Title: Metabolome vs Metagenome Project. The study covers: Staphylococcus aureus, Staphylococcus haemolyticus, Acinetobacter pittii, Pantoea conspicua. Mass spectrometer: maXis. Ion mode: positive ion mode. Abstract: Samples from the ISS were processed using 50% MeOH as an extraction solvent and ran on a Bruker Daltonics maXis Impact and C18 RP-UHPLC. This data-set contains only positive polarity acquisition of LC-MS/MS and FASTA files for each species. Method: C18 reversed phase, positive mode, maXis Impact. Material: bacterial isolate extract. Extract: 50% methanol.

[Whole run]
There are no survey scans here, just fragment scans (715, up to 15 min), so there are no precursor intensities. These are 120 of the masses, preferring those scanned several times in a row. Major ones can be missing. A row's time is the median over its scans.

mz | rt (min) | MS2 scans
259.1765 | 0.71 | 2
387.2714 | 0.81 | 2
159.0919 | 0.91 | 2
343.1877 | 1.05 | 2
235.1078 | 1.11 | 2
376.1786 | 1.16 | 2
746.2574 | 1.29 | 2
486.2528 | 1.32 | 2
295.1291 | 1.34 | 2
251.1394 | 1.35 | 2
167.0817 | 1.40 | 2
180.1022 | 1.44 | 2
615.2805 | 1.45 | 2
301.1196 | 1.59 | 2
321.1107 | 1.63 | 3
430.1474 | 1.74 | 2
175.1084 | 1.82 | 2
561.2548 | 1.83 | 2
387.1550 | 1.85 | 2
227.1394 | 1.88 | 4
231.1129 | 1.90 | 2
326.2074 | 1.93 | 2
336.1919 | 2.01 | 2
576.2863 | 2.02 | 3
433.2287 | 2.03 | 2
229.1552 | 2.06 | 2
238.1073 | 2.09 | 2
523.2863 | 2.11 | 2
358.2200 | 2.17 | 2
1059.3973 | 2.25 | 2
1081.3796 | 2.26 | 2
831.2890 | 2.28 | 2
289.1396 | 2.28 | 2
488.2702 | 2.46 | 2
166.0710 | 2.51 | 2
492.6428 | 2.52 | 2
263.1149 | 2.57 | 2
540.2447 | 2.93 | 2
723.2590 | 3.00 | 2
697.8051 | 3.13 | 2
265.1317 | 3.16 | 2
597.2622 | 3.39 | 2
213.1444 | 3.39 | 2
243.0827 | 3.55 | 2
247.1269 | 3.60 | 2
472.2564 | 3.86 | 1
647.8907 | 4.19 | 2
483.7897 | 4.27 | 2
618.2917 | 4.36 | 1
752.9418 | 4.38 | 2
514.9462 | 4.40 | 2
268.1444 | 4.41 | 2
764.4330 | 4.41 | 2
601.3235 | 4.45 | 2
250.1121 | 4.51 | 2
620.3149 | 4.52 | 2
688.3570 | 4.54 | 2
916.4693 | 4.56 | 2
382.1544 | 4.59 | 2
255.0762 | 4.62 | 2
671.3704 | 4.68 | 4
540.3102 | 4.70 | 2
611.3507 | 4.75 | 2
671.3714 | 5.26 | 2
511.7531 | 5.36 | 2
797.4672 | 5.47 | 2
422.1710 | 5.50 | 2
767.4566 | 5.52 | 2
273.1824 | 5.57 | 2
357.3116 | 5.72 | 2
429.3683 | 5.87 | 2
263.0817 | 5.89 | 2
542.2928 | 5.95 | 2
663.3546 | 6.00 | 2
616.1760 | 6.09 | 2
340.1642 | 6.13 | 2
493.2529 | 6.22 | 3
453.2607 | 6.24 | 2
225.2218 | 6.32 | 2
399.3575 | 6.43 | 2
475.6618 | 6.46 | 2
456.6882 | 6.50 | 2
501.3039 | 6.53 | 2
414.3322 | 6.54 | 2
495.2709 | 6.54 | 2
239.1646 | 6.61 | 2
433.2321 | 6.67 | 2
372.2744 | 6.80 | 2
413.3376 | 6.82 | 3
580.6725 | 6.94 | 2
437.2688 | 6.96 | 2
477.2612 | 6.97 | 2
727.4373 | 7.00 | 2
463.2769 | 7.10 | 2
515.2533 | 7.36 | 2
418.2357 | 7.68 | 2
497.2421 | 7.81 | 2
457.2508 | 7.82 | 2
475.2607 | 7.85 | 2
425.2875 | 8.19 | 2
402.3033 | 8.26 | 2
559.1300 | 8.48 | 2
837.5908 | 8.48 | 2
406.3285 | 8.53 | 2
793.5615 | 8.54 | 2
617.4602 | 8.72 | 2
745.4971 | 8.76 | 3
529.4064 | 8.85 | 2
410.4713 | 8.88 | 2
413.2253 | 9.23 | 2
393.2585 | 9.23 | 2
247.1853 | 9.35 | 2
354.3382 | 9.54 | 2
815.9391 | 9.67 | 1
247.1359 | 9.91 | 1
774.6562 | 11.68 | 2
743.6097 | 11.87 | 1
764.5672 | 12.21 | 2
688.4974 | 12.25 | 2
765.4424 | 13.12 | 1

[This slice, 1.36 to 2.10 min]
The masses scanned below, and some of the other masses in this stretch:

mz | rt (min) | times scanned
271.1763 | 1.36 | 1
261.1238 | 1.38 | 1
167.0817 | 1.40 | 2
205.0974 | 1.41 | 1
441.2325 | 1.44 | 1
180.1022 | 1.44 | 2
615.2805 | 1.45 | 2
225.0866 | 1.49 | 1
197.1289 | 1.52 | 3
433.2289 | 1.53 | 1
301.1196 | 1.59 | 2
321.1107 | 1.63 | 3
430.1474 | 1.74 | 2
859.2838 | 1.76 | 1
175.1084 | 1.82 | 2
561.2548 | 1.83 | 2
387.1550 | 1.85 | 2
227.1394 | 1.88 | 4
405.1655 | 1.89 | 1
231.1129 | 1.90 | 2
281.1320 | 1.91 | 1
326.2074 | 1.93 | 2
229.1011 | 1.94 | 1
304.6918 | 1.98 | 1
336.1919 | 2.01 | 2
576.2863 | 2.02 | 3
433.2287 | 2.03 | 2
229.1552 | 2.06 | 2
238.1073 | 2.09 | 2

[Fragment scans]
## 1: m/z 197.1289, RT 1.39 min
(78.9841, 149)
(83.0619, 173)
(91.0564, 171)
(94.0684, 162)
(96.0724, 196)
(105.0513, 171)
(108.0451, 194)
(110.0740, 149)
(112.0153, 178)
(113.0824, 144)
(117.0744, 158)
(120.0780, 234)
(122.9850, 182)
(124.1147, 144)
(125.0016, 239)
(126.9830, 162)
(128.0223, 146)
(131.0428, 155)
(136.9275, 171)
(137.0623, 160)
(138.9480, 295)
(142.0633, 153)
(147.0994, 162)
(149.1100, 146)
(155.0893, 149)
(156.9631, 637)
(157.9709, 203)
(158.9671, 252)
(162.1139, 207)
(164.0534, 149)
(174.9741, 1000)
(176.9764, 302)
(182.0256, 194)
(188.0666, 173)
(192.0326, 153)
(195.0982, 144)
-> Tentative composition C10H17N2O2+. Some main peaks are unassigned, so the spectrum may be mixed.

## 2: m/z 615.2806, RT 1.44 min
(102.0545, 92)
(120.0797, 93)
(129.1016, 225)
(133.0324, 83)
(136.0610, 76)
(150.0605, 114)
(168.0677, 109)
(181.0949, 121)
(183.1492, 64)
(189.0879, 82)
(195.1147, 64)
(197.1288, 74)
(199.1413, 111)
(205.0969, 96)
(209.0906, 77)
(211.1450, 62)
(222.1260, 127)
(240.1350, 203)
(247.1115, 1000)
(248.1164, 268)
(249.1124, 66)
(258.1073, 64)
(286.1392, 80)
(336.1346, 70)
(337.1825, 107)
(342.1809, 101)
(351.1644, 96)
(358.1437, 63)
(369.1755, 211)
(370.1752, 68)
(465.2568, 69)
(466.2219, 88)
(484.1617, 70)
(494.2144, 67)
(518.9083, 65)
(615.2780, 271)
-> Ion C26H43N6O9S+, likely [M+H]+ of C26H42N6O9S; structure open. (p = 0.88). Likely class: Polypeptides. A better scan would help confirm this.
Ranked candidates for C26H42N6O9S [M+H]+: 17% CSCCC(NC(=O)C1CCCN1C(=O)C(CCC(=O)O)NC(=O)C(CCCCN)NC(=O)C1CCC(=O)N1)C(=O)O (in silico) | 83% not listed

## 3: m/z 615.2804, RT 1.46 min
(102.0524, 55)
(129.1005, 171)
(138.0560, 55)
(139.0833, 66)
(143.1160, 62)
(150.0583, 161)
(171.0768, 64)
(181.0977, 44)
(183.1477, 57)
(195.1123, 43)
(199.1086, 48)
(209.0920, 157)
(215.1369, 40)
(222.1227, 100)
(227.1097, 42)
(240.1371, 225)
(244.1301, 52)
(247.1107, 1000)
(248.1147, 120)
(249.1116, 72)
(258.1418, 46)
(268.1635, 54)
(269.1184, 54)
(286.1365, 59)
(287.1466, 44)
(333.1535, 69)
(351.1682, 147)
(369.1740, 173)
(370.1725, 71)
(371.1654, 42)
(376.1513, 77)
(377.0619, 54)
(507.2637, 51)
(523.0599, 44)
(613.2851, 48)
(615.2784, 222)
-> Ion C26H43N6O9S+, likely [M+H]+ of C26H42N6O9S; structure open. (p = 0.90). Likely class: Polypeptides.
Ranked candidates for C26H42N6O9S [M+H]+: 21% CSCCC(NC(=O)C1CCCN1C(=O)C(CCC(=O)O)NC(=O)C(CCCCN)NC(=O)C1CCC(=O)N1)C(=O)O (in silico) | 79% not listed

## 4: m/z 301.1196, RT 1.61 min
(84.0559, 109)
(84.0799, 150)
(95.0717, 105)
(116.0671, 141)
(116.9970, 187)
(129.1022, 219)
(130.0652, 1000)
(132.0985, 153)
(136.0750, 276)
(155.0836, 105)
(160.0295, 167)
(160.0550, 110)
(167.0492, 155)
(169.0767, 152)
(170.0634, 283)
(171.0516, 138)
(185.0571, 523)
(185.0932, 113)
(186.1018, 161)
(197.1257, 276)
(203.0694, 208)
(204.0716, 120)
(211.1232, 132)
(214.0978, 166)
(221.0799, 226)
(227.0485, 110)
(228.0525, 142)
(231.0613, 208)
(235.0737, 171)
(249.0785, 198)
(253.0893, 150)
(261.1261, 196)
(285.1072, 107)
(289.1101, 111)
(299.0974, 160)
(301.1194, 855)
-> Losses from the precursor: C5H8O4 to 169.0767. By mass alone: 130.0652 C9H8N+, 84.0799 C5H10N+.

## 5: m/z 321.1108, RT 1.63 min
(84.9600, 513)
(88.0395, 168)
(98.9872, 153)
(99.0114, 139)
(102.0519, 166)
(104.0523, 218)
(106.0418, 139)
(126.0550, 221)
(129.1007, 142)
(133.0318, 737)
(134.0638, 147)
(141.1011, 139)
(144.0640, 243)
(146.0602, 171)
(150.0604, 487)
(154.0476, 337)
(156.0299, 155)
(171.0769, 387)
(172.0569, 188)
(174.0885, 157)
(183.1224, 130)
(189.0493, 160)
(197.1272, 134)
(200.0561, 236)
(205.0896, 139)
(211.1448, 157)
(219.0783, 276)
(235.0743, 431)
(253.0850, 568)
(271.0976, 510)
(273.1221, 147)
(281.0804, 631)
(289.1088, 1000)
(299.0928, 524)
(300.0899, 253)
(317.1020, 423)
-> Ion C12H21N2O6S+, likely [M+H]+ of C12H20N2O6S; structure open. (p = 0.91) Likely class: Carboxylic acids and derivatives. A better scan would help confirm this.

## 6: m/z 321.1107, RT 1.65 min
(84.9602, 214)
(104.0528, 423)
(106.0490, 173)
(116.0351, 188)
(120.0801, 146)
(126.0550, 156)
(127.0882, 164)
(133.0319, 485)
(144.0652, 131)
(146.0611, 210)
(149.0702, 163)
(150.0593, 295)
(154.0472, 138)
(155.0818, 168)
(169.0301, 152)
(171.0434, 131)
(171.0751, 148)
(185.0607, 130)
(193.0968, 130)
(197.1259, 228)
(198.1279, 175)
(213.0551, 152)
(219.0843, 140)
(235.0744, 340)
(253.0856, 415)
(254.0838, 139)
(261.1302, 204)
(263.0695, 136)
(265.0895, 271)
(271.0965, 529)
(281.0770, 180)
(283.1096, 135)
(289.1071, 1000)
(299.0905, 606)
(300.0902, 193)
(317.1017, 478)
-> Tentative composition C12H21N2O6S+. A better scan would help confirm this.

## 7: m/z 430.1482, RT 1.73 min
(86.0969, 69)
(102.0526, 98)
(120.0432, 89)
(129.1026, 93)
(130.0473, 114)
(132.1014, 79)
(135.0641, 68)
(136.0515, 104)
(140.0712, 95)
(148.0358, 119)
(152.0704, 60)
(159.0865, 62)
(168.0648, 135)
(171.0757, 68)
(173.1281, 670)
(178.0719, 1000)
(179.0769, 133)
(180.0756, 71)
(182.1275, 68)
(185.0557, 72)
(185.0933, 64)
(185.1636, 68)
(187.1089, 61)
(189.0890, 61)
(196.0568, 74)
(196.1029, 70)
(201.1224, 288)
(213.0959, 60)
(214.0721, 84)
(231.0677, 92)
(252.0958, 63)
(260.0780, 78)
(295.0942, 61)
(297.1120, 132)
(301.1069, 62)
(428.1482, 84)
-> By mass alone: 171.0757 C7H11N2O3+, 140.0712 C7H10NO2+, 129.1026 C6H13N2O+, 86.0969 C5H12N+.

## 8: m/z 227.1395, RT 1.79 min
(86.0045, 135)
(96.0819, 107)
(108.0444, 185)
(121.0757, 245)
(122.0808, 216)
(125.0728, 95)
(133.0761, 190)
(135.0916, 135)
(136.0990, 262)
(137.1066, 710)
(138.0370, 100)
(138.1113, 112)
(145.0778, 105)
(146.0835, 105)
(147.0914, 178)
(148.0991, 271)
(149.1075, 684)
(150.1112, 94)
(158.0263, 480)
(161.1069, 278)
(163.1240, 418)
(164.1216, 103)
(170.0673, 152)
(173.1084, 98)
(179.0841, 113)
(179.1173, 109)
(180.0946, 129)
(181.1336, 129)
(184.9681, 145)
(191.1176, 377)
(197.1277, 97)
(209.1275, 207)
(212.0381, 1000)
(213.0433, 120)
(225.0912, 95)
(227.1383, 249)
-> Losses from the precursor: H2O to 209.1275, 2 H2O to 191.1176, CH2O2 to 181.1336, CH2O2 + H2O to 163.1240. Ion C11H19N2O3+, likely [M+H]+ of C11H18N2O3; structure open. (p = 0.90)

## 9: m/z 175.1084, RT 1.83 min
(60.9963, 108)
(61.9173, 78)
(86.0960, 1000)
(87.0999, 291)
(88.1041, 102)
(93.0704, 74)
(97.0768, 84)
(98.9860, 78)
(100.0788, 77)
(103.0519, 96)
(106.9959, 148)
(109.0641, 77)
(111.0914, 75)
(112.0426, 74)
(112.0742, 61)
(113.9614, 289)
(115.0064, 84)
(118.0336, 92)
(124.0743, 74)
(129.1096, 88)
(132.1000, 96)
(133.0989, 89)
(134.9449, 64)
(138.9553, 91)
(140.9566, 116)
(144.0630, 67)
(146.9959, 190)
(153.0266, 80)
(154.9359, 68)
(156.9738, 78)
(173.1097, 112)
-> Ion C7H15N2O3+, likely [M+H]+ of C7H14N2O3; structure open. Some main peaks are unassigned, so the spectrum may be mixed.

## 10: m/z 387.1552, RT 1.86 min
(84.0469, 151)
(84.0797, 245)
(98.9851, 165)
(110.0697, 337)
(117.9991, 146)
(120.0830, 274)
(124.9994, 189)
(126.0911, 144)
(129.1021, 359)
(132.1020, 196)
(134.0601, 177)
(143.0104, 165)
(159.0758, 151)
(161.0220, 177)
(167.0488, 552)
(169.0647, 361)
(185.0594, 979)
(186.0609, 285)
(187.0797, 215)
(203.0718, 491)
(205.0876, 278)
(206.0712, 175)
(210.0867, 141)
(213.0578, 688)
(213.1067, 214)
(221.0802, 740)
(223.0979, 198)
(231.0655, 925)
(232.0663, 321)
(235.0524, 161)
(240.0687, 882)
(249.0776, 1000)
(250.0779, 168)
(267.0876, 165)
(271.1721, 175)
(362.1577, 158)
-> By mass alone: 159.0758 C6H11N2O3+, 132.1020 C6H14NO2+, 84.0797 C5H10N+.

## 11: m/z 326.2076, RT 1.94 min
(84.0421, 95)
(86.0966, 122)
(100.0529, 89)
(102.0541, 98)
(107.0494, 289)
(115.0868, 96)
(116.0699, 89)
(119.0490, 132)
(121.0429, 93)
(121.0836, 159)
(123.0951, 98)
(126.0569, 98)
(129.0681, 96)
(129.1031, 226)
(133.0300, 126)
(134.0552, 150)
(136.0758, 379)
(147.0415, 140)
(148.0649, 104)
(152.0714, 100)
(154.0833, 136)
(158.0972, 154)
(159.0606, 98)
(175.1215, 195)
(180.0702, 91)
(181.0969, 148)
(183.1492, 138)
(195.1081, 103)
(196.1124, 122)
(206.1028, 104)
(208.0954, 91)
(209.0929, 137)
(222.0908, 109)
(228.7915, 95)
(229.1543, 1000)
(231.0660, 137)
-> Tentative composition C16H28N3O4+. (p = 0.59).
Ranked candidates for C16H27N3O4 [M+H]+: 15% CC(C)C(NC(=O)C1CCN(C(=O)C2CCCN2)CC1)C(=O)O | 14% Pro-Pro-Leu, CC(C)CC(NC(=O)C1CCCN1C(=O)C1CCCN1)C(=O)O | 7% Pro-Pro-Ile, CCC(C)C(NC(=O)C1CCCN1C(=O)C1CCCN1)C(=O)O | 4% Pro-Ile-Pro, CCC(C)C(NC(=O)C1CCCN1)C(=O)N1CCCC1C(=O)O | 60% not listed

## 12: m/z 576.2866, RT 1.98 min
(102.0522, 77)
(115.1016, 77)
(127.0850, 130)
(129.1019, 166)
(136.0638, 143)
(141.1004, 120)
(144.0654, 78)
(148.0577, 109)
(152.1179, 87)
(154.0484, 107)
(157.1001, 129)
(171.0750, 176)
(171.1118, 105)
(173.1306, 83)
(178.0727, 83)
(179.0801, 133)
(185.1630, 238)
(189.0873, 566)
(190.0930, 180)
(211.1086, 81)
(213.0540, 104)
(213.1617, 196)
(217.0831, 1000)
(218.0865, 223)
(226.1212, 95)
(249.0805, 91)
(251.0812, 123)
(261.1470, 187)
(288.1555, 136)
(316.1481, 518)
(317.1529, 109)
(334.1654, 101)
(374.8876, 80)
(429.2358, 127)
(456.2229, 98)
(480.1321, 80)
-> Ion C24H42N5O11+, likely [M+H]+ of C24H41N5O11; structure open. A better scan would help confirm this. (p = 0.72).
Ranked candidates for C24H41N5O11 [M+H]+: 13% CC(C)CC(NC(=O)C(NC(=O)C(NC(=O)C(N)CC(=O)O)C(C)O)C(C)C)C(=O)NC(CCC(=O)O)C(=O)O | 87% not listed

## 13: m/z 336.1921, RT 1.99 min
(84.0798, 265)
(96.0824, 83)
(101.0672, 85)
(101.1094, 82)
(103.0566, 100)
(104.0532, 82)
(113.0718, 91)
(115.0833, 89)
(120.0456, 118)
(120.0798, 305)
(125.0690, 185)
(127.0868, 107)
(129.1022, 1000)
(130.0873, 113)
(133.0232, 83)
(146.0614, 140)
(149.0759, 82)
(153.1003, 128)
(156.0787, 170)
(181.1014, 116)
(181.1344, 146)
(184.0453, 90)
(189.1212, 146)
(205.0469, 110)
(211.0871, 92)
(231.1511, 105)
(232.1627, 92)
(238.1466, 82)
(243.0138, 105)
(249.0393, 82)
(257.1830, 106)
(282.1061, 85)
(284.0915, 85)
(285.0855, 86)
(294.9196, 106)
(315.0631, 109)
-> Ion C17H26N3O4+, likely [M+H]+ of C17H25N3O4; structure open. (p = 0.83).
Ranked candidates for C17H25N3O4 [M+H]+: 19% CC(=O)NC(Cc1ccccc1)C(=O)NC(CCCCN)C(=O)O | 81% not listed

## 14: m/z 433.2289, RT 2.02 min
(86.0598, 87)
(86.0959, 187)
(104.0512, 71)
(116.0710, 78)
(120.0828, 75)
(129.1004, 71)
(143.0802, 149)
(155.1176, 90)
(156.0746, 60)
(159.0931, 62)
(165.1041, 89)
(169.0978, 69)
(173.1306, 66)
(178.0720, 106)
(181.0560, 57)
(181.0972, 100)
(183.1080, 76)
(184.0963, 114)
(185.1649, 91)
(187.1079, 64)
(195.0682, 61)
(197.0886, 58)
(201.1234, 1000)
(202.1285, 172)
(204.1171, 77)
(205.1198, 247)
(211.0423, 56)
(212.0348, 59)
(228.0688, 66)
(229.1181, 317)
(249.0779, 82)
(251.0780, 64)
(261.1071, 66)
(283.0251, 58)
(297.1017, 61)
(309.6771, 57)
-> By mass alone: 116.0710 C5H10NO2+, 86.0959 C5H12N+, 86.0598 C4H8NO+.

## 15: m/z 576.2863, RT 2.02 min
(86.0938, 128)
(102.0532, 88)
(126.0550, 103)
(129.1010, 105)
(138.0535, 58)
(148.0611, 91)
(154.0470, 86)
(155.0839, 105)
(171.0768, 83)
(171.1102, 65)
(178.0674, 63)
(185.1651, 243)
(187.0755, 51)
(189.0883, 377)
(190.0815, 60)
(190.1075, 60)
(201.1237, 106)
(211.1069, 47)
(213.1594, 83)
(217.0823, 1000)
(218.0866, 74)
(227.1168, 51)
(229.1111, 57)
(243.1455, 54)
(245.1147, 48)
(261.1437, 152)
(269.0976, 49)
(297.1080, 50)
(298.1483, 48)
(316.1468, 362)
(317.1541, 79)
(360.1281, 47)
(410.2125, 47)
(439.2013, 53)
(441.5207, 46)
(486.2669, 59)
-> Fragments: 316.1468 C8H22N5O8+, 261.1437 C11H21N2O5+, 217.0823 C8H13N2O5+, 201.1237 C9H17N2O3+, 185.1651 C10H21N2O+, 126.0550 C6H8NO2+. Ion C24H42N5O11+, likely [M+H]+ of C24H41N5O11; structure open. (p = 0.74).
Ranked candidates for C24H41N5O11 [M+H]+: 18% CC(C)CC(NC(=O)C(NC(=O)C(NC(=O)C(N)CC(=O)O)C(C)O)C(C)C)C(=O)NC(CCC(=O)O)C(=O)O | 82% not listed

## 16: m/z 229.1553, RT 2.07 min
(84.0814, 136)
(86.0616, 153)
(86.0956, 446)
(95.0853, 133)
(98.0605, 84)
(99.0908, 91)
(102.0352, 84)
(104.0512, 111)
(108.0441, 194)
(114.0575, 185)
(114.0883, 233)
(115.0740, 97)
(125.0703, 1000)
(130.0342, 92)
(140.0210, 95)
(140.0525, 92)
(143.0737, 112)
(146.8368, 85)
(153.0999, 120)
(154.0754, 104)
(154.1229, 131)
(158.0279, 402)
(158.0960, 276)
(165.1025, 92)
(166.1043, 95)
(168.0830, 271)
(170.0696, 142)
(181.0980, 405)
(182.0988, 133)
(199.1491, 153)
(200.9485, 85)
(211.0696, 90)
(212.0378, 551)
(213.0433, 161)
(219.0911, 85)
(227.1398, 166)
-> Losses from the precursor: C2H5NO2 to 154.1229. Tentative composition C11H21N2O3+. A better scan would help confirm this.

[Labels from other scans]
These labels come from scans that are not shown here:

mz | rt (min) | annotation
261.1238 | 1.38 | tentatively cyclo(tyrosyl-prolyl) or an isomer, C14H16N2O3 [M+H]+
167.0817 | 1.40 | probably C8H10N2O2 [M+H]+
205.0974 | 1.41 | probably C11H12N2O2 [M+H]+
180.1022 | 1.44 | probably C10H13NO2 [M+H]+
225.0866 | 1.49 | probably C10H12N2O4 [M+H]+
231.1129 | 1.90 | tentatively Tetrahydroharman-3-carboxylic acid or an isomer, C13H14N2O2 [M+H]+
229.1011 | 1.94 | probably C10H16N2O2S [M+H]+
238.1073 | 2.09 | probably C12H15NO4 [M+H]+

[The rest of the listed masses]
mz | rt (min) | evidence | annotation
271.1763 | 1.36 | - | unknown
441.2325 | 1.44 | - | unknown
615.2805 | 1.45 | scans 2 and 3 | probably C26H42N6O9S [M+H]+
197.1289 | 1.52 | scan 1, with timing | probably [M+NH4]+ of the molecule that gives 180.1022 (C10H13NO2)
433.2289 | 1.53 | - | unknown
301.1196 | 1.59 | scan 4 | unknown
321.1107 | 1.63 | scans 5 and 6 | probably C12H20N2O6S [M+H]+
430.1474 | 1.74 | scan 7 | unknown
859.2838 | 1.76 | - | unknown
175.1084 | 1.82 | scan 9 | probably C7H14N2O3 [M+H]+ (the spectrum may be mixed)
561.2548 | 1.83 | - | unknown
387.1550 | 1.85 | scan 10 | unknown
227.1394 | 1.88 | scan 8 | probably C11H18N2O3 [M+H]+
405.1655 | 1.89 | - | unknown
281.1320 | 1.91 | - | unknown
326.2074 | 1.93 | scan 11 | tentatively C16H28N3O4+
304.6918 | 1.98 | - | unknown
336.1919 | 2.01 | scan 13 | probably C17H25N3O4 [M+H]+
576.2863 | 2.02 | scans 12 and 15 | probably C24H41N5O11 [M+H]+
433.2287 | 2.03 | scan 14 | unknown
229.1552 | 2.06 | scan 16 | tentatively C11H21N2O3+

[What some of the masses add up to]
- At 1.44 min, 2 masses probably come from one molecule, C10H13NO2: 180.1022 [M+H]+ and 197.1289 [M+NH4]+.